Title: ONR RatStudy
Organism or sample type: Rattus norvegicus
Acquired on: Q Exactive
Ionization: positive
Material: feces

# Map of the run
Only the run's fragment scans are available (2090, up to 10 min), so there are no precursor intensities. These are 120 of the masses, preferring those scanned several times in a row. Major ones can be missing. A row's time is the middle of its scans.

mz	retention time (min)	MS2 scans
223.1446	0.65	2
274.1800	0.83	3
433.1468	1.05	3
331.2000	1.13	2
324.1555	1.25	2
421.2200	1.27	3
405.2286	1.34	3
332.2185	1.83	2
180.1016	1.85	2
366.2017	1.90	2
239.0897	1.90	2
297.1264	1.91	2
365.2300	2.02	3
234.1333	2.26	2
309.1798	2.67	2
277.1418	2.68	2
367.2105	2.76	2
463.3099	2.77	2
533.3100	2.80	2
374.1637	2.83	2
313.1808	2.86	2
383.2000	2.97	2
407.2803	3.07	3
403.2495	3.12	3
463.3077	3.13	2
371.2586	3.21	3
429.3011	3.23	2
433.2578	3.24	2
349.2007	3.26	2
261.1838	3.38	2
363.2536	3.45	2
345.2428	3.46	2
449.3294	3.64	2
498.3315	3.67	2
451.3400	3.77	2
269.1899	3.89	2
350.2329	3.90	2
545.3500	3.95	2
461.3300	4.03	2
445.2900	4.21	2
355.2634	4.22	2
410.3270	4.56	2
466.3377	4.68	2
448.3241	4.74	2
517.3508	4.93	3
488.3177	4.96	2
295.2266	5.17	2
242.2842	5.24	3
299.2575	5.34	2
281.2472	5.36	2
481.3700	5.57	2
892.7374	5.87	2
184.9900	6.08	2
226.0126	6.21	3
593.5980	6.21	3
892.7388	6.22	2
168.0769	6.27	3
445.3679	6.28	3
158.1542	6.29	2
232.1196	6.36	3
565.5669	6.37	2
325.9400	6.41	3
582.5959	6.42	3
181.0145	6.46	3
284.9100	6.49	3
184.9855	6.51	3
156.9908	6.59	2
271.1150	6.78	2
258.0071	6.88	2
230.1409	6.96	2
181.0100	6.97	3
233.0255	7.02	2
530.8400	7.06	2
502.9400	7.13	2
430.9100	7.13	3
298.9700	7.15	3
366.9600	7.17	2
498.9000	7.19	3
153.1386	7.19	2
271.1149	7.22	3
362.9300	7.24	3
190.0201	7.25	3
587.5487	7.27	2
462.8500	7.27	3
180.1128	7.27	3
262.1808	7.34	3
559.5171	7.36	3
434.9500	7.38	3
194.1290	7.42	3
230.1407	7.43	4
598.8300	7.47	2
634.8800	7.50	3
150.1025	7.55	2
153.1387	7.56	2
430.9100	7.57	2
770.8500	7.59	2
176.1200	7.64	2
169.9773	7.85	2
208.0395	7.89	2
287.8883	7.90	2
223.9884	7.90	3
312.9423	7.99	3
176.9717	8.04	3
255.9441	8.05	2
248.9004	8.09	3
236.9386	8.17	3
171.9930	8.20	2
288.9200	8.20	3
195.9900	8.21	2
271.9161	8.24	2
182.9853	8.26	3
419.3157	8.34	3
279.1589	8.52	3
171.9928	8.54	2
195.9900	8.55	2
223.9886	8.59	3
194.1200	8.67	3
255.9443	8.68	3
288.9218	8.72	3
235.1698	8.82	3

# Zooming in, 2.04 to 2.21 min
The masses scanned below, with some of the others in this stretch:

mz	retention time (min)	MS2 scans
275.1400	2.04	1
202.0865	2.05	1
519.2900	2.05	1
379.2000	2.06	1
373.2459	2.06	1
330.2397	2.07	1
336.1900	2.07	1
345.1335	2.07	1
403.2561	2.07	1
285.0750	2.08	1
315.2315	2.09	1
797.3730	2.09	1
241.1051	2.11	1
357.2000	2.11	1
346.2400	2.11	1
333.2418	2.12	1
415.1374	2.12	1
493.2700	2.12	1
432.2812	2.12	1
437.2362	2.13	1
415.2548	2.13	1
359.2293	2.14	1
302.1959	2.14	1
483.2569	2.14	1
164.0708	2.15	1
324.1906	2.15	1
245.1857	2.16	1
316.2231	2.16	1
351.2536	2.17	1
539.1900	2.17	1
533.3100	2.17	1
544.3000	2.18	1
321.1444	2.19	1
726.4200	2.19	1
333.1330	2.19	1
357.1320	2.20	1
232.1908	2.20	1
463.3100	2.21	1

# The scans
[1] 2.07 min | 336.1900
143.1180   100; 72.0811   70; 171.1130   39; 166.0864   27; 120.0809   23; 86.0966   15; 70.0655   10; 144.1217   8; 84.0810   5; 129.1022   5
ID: Tentatively Ala-Val-Phe, CC(N)C(=O)NC(C(=O)NC(Cc1ccccc1)C(=O)O)C(C)C or a related isomer (C17H25N3O4, [M+H]+). Confidence 0.53. Likely class: Polypeptides.
Fragment ions:
- 171.1130 = C8H15N2O2+
- 166.0864 = C9H12NO2+
- 143.1180 = C7H15N2O+
- 129.1022 = C6H13N2O+
- 120.0809 = C8H10N+
- 86.0966 = C5H12N+
- 84.0810 = C5H10N+
- 72.0811 = C4H10N+
- 70.0655 = C4H8N+
Chance of each structure for C17H25N3O4 [M+H]+:
- 0.25 Ala-Val-Phe, CC(N)C(=O)NC(C(=O)NC(Cc1ccccc1)C(=O)O)C(C)C
- 0.07 Val-Ala-Phe, CC(NC(=O)C(N)C(C)C)C(=O)NC(Cc1ccccc1)C(=O)O
- 0.68 not listed

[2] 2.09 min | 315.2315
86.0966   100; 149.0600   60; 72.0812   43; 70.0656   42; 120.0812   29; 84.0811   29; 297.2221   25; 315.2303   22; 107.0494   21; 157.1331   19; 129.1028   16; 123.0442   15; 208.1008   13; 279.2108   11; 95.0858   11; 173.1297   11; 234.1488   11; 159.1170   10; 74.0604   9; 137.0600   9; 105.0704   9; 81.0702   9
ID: Mass differences fit H2O to 297.2221, 2 H2O to 279.2108. Fragments with one fitting formula: 159.1170 C12H15+, 105.0704 C8H9+, 95.0858 C7H11+, 86.0966 C5H12N+, 84.0811 C5H10N+, 81.0702 C6H9+, 74.0604 C3H8NO+, 72.0812 C4H10N+, 70.0656 C4H8N+. Often a marker: 86.0966 (leucine or isoleucine immonium), 84.0811 (lysine or pipecolate immonium), 70.0656 (proline immonium); isomers are possible.

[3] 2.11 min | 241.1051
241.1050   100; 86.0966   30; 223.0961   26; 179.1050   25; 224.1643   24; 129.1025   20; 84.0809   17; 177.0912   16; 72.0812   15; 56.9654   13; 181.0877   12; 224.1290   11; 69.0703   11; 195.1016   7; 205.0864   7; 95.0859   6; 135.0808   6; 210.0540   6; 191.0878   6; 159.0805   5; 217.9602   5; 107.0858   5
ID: Fragments with one fitting formula: 95.0859 C7H11+, 86.0966 C5H12N+, 84.0809 C5H10N+, 72.0812 C4H10N+, 69.0703 C5H9+. Often a marker: 86.0966 (leucine or isoleucine immonium), 84.0809 (lysine or pipecolate immonium); isomers are possible.

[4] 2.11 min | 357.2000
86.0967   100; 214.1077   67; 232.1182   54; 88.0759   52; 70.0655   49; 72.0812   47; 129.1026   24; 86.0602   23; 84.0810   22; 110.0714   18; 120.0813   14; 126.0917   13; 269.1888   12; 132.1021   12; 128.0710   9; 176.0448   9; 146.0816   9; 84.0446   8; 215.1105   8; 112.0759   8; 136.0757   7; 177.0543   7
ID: Fragments with one fitting formula: 146.0816 C6H12NO3+, 120.0813 C8H10N+, 88.0759 C4H10NO+, 86.0967 C5H12N+, 86.0602 C4H8NO+, 84.0810 C5H10N+, 84.0446 C4H6NO+, 72.0812 C4H10N+, 70.0655 C4H8N+. Often a marker: 86.0967 (leucine or isoleucine immonium), 84.0810 (lysine or pipecolate immonium), 70.0655 (proline immonium); isomers are possible.

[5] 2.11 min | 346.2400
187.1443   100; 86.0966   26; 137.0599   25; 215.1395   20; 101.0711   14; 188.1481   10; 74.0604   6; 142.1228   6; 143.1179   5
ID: Fragments with one fitting formula: 101.0711 C4H9N2O+, 86.0966 C5H12N+, 74.0604 C3H8NO+. Often a marker: 86.0966 (leucine or isoleucine immonium); isomers are possible.

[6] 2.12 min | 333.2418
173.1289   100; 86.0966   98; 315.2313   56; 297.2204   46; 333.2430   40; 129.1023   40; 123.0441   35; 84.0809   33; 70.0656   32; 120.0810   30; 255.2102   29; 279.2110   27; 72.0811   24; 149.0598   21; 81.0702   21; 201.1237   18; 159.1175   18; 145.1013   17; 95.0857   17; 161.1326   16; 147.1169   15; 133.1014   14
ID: Mass differences fit H2O to 315.2313, 2 H2O to 297.2204, 3 H2O to 279.2110. Fragments with one fitting formula: 161.1326 C12H17+, 159.1175 C12H15+, 147.1169 C11H15+, 145.1013 C11H13+, 133.1014 C10H13+, 120.0810 C8H10N+, 95.0857 C7H11+, 86.0966 C5H12N+, 84.0809 C5H10N+, 81.0702 C6H9+, 72.0811 C4H10N+, 70.0656 C4H8N+. Often a marker: 120.0810 (phenylalanine immonium), 86.0966 (leucine or isoleucine immonium), 84.0809 (lysine or pipecolate immonium); isomers are possible.

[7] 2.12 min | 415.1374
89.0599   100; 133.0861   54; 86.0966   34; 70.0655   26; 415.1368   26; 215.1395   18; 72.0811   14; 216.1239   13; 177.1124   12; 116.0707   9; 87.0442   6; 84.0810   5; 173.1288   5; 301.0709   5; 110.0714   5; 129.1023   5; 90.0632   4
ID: Fragments with one fitting formula: 116.0707 C5H10NO2+, 89.0599 C4H9O2+, 87.0442 C4H7O2+, 86.0966 C5H12N+, 84.0810 C5H10N+, 72.0811 C4H10N+, 70.0655 C4H8N+. Often a marker: 89.0599 (polyethylene glycol unit), 86.0966 (leucine or isoleucine immonium), 70.0655 (proline immonium); isomers are possible.

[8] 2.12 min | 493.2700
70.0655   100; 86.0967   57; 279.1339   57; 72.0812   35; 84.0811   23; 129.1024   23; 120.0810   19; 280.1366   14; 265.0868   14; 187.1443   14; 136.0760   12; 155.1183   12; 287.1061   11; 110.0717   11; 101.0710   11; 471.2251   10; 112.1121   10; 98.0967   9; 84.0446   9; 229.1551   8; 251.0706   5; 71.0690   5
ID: Tentative formulas, best first: C29H37N2O5+ 0.17. Fragments with one fitting formula: 120.0810 C8H10N+, 112.1121 C7H14N+, 101.0710 C4H9N2O+, 98.0967 C6H12N+, 86.0967 C5H12N+, 84.0811 C5H10N+, 84.0446 C4H6NO+, 72.0812 C4H10N+, 70.0655 C4H8N+. Often a marker: 120.0810 (phenylalanine immonium), 86.0967 (leucine or isoleucine immonium), 84.0811 (lysine or pipecolate immonium); isomers are possible.

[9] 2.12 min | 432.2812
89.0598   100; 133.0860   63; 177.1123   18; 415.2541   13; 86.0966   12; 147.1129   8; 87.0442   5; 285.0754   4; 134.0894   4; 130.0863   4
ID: [M+NH4]+ of C18H38O10, probably Nonaethylene glycol, OCCOCCOCCOCCOCCOCCOCCOCCOCCO. Confidence 0.86. Likely class: Organooxygen compounds.
Fragment ions:
- 415.2541 = C18H39O10+ (NH3 lost)
- 177.1123 = C8H17O4+
- 133.0860 = C6H13O3+
- 89.0598 = C4H9O2+
- 87.0442 = C4H7O2+
Chance of each structure for C18H38O10 [M+NH4]+:
- 0.86 Nonaethylene glycol, OCCOCCOCCOCCOCCOCCOCCOCCOCCO
- 0.14 not listed

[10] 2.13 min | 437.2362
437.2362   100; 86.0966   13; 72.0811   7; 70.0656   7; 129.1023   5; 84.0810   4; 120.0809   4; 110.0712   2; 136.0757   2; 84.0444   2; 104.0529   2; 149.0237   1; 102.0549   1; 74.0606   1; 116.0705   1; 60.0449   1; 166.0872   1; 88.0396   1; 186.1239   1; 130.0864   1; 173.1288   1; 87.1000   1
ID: Appears at about the same time as scan 9, and together they fit one molecule, C18H38O10, as [M+NH4]+ there and [M+Na]+ here. Without that clue: Fragments with one fitting formula: 120.0809 C8H10N+, 116.0705 C5H10NO2+, 102.0549 C4H8NO2+, 88.0396 C3H6NO2+, 86.0966 C5H12N+, 84.0810 C5H10N+, 84.0444 C4H6NO+, 74.0606 C3H8NO+, 72.0811 C4H10N+, 70.0656 C4H8N+, 60.0449 C2H6NO+. Often a marker: 120.0809 (phenylalanine immonium), 86.0966 (leucine or isoleucine immonium), 84.0810 (lysine or pipecolate immonium); isomers are possible.

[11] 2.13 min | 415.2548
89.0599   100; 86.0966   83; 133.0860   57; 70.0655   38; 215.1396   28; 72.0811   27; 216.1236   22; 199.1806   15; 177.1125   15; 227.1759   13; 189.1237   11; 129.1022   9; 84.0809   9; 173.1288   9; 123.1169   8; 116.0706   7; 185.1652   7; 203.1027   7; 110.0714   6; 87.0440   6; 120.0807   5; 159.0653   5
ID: Elutes with scan 9, and the two masses fit one molecule, C18H38O10, as [M+NH4]+ there and [M+H]+ here. Without that clue: Tentative composition C19H35N4O6+. Confidence 0.74.
Fragment ions:
- 227.1759 = C12H23N2O2+
- 216.1236 = C10H18NO4+
- 215.1396 = C10H19N2O3+
- 203.1027 = C8H15N2O4+
- 199.1806 = C11H23N2O+
- 189.1237 = C8H17N2O3+
- 185.1652 = C10H21N2O+
- 173.1288 = C8H17N2O2+
- 159.0653 = C7H11O4+
- 133.0860 = C6H13O3+
- 129.1022 = C6H13N2O+
- 123.1169 = C9H15+
- 120.0807 = C8H10N+
- 116.0706 = C5H10NO2+
- 110.0714 = C5H8N3+
- 89.0599 = C4H9O2+
- 87.0440 = C4H7O2+
- 86.0966 = C5H12N+
- 84.0809 = C5H10N+
- 72.0811 = C4H10N+
- 70.0655 = C4H8N+

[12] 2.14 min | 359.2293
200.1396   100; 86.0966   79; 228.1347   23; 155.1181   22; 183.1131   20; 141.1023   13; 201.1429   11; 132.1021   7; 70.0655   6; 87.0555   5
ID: Tentatively Asn-Leu-Ile, CCC(C)C(NC(=O)C(CC(C)C)NC(=O)C(N)CC(N)=O)C(=O)O or a related isomer (C16H30N4O5, [M+H]+). Confidence 0.52. Likely class: Polypeptides.
Fragment ions:
- 228.1347 = C10H18N3O3+
- 200.1396 = C9H18N3O2+
- 183.1131 = C9H15N2O2+
- 155.1181 = C8H15N2O+
- 141.1023 = C7H13N2O+
- 132.1021 = C6H14NO2+
- 87.0555 = C3H7N2O+
- 86.0966 = C5H12N+
- 70.0655 = C4H8N+

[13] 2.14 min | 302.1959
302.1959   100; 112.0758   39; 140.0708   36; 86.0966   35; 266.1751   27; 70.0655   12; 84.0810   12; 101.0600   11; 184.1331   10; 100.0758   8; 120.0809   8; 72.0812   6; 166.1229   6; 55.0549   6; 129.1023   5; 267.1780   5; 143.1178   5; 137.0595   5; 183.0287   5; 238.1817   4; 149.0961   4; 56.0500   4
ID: C15H28NO5+; most likely C15H27NO5 as [M+H]+. No structure assigned. A better scan would help confirm this. Confidence 0.85.
Fragment ions:
- 302.1959 = C15H28NO5+ (precursor)
- 266.1751 = C15H24NO3+ (2 H2O lost)
- 238.1817 = C14H24NO2+ (CH2O2 + H2O lost)
- 184.1331 = C10H18NO2+
- 166.1229 = C10H16NO+
- 149.0961 = C10H13O+
- 140.0708 = C7H10NO2+
- 137.0595 = C8H9O2+
- 120.0809 = C8H10N+
- 112.0758 = C6H10NO+
- 101.0600 = C5H9O2+
- 100.0758 = C5H10NO+
- 86.0966 = C5H12N+
- 84.0810 = C5H10N+
- 72.0812 = C4H10N+
- 70.0655 = C4H8N+
- 56.0500 = C3H6N+
- 55.0549 = C4H7+

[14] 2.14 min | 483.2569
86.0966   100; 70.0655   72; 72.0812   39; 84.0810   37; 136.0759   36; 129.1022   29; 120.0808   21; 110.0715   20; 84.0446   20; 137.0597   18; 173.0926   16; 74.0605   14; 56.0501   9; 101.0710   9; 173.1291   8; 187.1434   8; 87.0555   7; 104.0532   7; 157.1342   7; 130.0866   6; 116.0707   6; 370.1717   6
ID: Fragments with one fitting formula: 157.1342 C8H17N2O+, 120.0808 C8H10N+, 116.0707 C5H10NO2+, 101.0710 C4H9N2O+, 87.0555 C3H7N2O+, 86.0966 C5H12N+, 84.0810 C5H10N+, 84.0446 C4H6NO+, 74.0605 C3H8NO+, 72.0812 C4H10N+, 70.0655 C4H8N+, 56.0501 C3H6N+. Often a marker: 120.0808 (phenylalanine immonium), 86.0966 (leucine or isoleucine immonium), 84.0810 (lysine or pipecolate immonium); isomers are possible.

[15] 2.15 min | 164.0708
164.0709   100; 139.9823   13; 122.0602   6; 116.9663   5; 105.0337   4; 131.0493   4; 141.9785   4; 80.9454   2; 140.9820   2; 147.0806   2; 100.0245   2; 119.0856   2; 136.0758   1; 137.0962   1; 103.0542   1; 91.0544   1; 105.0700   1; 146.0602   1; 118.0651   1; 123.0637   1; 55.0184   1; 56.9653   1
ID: Tentative composition C9H10NO2+.

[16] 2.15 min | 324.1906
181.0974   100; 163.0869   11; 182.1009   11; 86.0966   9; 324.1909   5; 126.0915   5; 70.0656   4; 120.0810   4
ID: Tentative composition C14H27N3NaO4+. A better scan would help confirm this. Confidence 0.62.
Fragment ions:
- 324.1909 = C14H27N3NaO4+ (precursor)
- 181.0974 = C9H13N2O2+
- 163.0869 = C9H11N2O+
- 126.0915 = C7H12NO+
- 120.0810 = C8H10N+
- 86.0966 = C5H12N+
- 70.0656 = C4H8N+

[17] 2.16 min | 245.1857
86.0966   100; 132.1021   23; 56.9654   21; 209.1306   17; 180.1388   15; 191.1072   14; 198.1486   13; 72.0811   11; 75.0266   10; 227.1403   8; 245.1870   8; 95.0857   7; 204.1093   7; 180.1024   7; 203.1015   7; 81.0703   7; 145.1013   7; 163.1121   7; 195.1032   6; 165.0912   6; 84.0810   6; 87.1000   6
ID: C12H25N2O3+; most likely C12H24N2O3 as [M+H]+. No structure assigned. Confidence 0.85. Likely class: Carboxylic acids and derivatives.
Fragment ions:
- 245.1870 = C12H25N2O3+ (precursor)
- 198.1486 = C11H20NO2+ (CH5NO lost)
- 180.1388 = C11H18NO+
- 163.1121 = C11H15O+
- 145.1013 = C11H13+
- 132.1021 = C6H14NO2+
- 95.0857 = C7H11+
- 86.0966 = C5H12N+
- 84.0810 = C5H10N+
- 81.0703 = C6H9+
- 72.0811 = C4H10N+

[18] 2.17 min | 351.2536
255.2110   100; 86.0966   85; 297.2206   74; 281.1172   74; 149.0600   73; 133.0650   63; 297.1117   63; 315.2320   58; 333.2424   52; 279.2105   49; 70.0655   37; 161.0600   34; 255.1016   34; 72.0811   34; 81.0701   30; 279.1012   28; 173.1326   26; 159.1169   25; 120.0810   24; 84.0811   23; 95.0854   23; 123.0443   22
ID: Mass differences fit H2O to 333.2424, 2 H2O to 315.2320, 3 H2O to 297.2206. Fragments with one fitting formula: 173.1326 C13H17+, 159.1169 C12H15+, 120.0810 C8H10N+, 95.0854 C7H11+, 86.0966 C5H12N+, 84.0811 C5H10N+, 81.0701 C6H9+, 72.0811 C4H10N+, 70.0655 C4H8N+. Often a marker: 120.0810 (phenylalanine immonium), 86.0966 (leucine or isoleucine immonium), 84.0811 (lysine or pipecolate immonium); isomers are possible.

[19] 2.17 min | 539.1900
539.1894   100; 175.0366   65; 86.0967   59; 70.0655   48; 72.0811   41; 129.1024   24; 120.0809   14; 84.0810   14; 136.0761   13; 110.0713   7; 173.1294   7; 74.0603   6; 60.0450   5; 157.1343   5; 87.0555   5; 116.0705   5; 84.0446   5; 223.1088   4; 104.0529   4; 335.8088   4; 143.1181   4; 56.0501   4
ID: Fragments with one fitting formula: 157.1343 C8H17N2O+, 120.0809 C8H10N+, 116.0705 C5H10NO2+, 87.0555 C3H7N2O+, 86.0967 C5H12N+, 84.0810 C5H10N+, 84.0446 C4H6NO+, 74.0603 C3H8NO+, 72.0811 C4H10N+, 70.0655 C4H8N+, 60.0450 C2H6NO+, 56.0501 C3H6N+. Often a marker: 120.0809 (phenylalanine immonium), 86.0967 (leucine or isoleucine immonium), 84.0810 (lysine or pipecolate immonium); isomers are possible.

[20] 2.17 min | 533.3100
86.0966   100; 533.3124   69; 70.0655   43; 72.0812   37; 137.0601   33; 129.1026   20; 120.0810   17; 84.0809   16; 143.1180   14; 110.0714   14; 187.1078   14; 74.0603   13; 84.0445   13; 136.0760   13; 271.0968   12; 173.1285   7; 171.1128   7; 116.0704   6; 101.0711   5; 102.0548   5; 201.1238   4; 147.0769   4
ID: Fragments with one fitting formula: 120.0810 C8H10N+, 116.0704 C5H10NO2+, 102.0548 C4H8NO2+, 101.0711 C4H9N2O+, 86.0966 C5H12N+, 84.0809 C5H10N+, 84.0445 C4H6NO+, 74.0603 C3H8NO+, 72.0812 C4H10N+, 70.0655 C4H8N+. Often a marker: 120.0810 (phenylalanine immonium), 86.0966 (leucine or isoleucine immonium), 84.0809 (lysine or pipecolate immonium); isomers are possible.

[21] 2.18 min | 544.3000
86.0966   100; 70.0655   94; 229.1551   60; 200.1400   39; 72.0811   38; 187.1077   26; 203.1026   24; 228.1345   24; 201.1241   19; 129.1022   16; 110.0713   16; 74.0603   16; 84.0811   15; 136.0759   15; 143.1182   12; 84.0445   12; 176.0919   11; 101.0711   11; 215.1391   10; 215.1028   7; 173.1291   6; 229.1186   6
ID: Tentative composition C24H42N5O9+. A better scan would help confirm this. Confidence 0.66.
Fragment ions:
- 229.1551 = C11H21N2O3+
- 229.1186 = C10H17N2O4+
- 228.1345 = C10H18N3O3+
- 215.1391 = C10H19N2O3+
- 215.1028 = C9H15N2O4+
- 203.1026 = C8H15N2O4+
- 201.1241 = C9H17N2O3+
- 200.1400 = C9H18N3O2+
- 187.1077 = C8H15N2O3+
- 176.0919 = C7H14NO4+
- 173.1291 = C8H17N2O2+
- 143.1182 = C7H15N2O+
- 136.0759 = C8H10NO+
- 129.1022 = C6H13N2O+
- 110.0713 = C5H8N3+
- 101.0711 = C4H9N2O+
- 86.0966 = C5H12N+
- 84.0811 = C5H10N+
- 84.0445 = C4H6NO+
- 74.0603 = C3H8NO+
- 72.0811 = C4H10N+
- 70.0655 = C4H8N+

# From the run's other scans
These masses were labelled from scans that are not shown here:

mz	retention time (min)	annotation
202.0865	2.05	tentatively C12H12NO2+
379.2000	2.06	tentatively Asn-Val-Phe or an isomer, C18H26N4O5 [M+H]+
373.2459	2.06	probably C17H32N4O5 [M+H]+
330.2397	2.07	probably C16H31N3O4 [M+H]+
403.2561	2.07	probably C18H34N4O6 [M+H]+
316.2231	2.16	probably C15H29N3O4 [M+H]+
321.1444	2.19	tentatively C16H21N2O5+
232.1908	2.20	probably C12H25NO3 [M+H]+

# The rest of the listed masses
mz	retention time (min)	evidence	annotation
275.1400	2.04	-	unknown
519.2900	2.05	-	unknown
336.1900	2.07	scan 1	tentatively Ala-Val-Phe or an isomer, C17H25N3O4 [M+H]+
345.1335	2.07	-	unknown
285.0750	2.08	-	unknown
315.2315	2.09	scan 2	unknown
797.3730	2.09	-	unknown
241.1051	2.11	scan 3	unknown
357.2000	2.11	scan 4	unknown
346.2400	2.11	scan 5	unknown
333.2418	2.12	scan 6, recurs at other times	unknown (perhaps background, or a peak's tail)
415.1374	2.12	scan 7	unknown
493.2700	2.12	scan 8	unknown
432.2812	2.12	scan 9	likely Nonaethylene glycol, C18H38O10 [M+NH4]+, usually a lab contaminant
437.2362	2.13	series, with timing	probably [M+Na]+ of the molecule that gives 432.2812 (likely Nonaethylene glycol), usually a lab contaminant
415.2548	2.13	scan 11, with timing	tentatively C19H35N4O6+, though it may just be [M+H]+ of the molecule that gives 432.2812 (likely Nonaethylene glycol), usually a lab contaminant
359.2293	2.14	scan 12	tentatively Asn-Leu-Ile or an isomer, C16H30N4O5 [M+H]+
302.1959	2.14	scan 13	probably C15H27NO5 [M+H]+
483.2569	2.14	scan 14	unknown
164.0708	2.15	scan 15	tentatively C9H10NO2+
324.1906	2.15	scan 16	tentatively C14H27N3NaO4+
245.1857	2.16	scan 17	probably C12H24N2O3 [M+H]+
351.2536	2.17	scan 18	unknown
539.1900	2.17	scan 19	unknown
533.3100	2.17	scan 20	unknown
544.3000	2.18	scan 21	tentatively C24H42N5O9+
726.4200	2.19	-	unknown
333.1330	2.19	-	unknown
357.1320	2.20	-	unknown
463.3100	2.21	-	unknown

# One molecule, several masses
- At 2.12 min, 2 masses probably come from one molecule, likely Nonaethylene glycol (C18H38O10), usually a lab contaminant: 432.2812 [M+NH4]+ and 437.2362 [M+Na]+.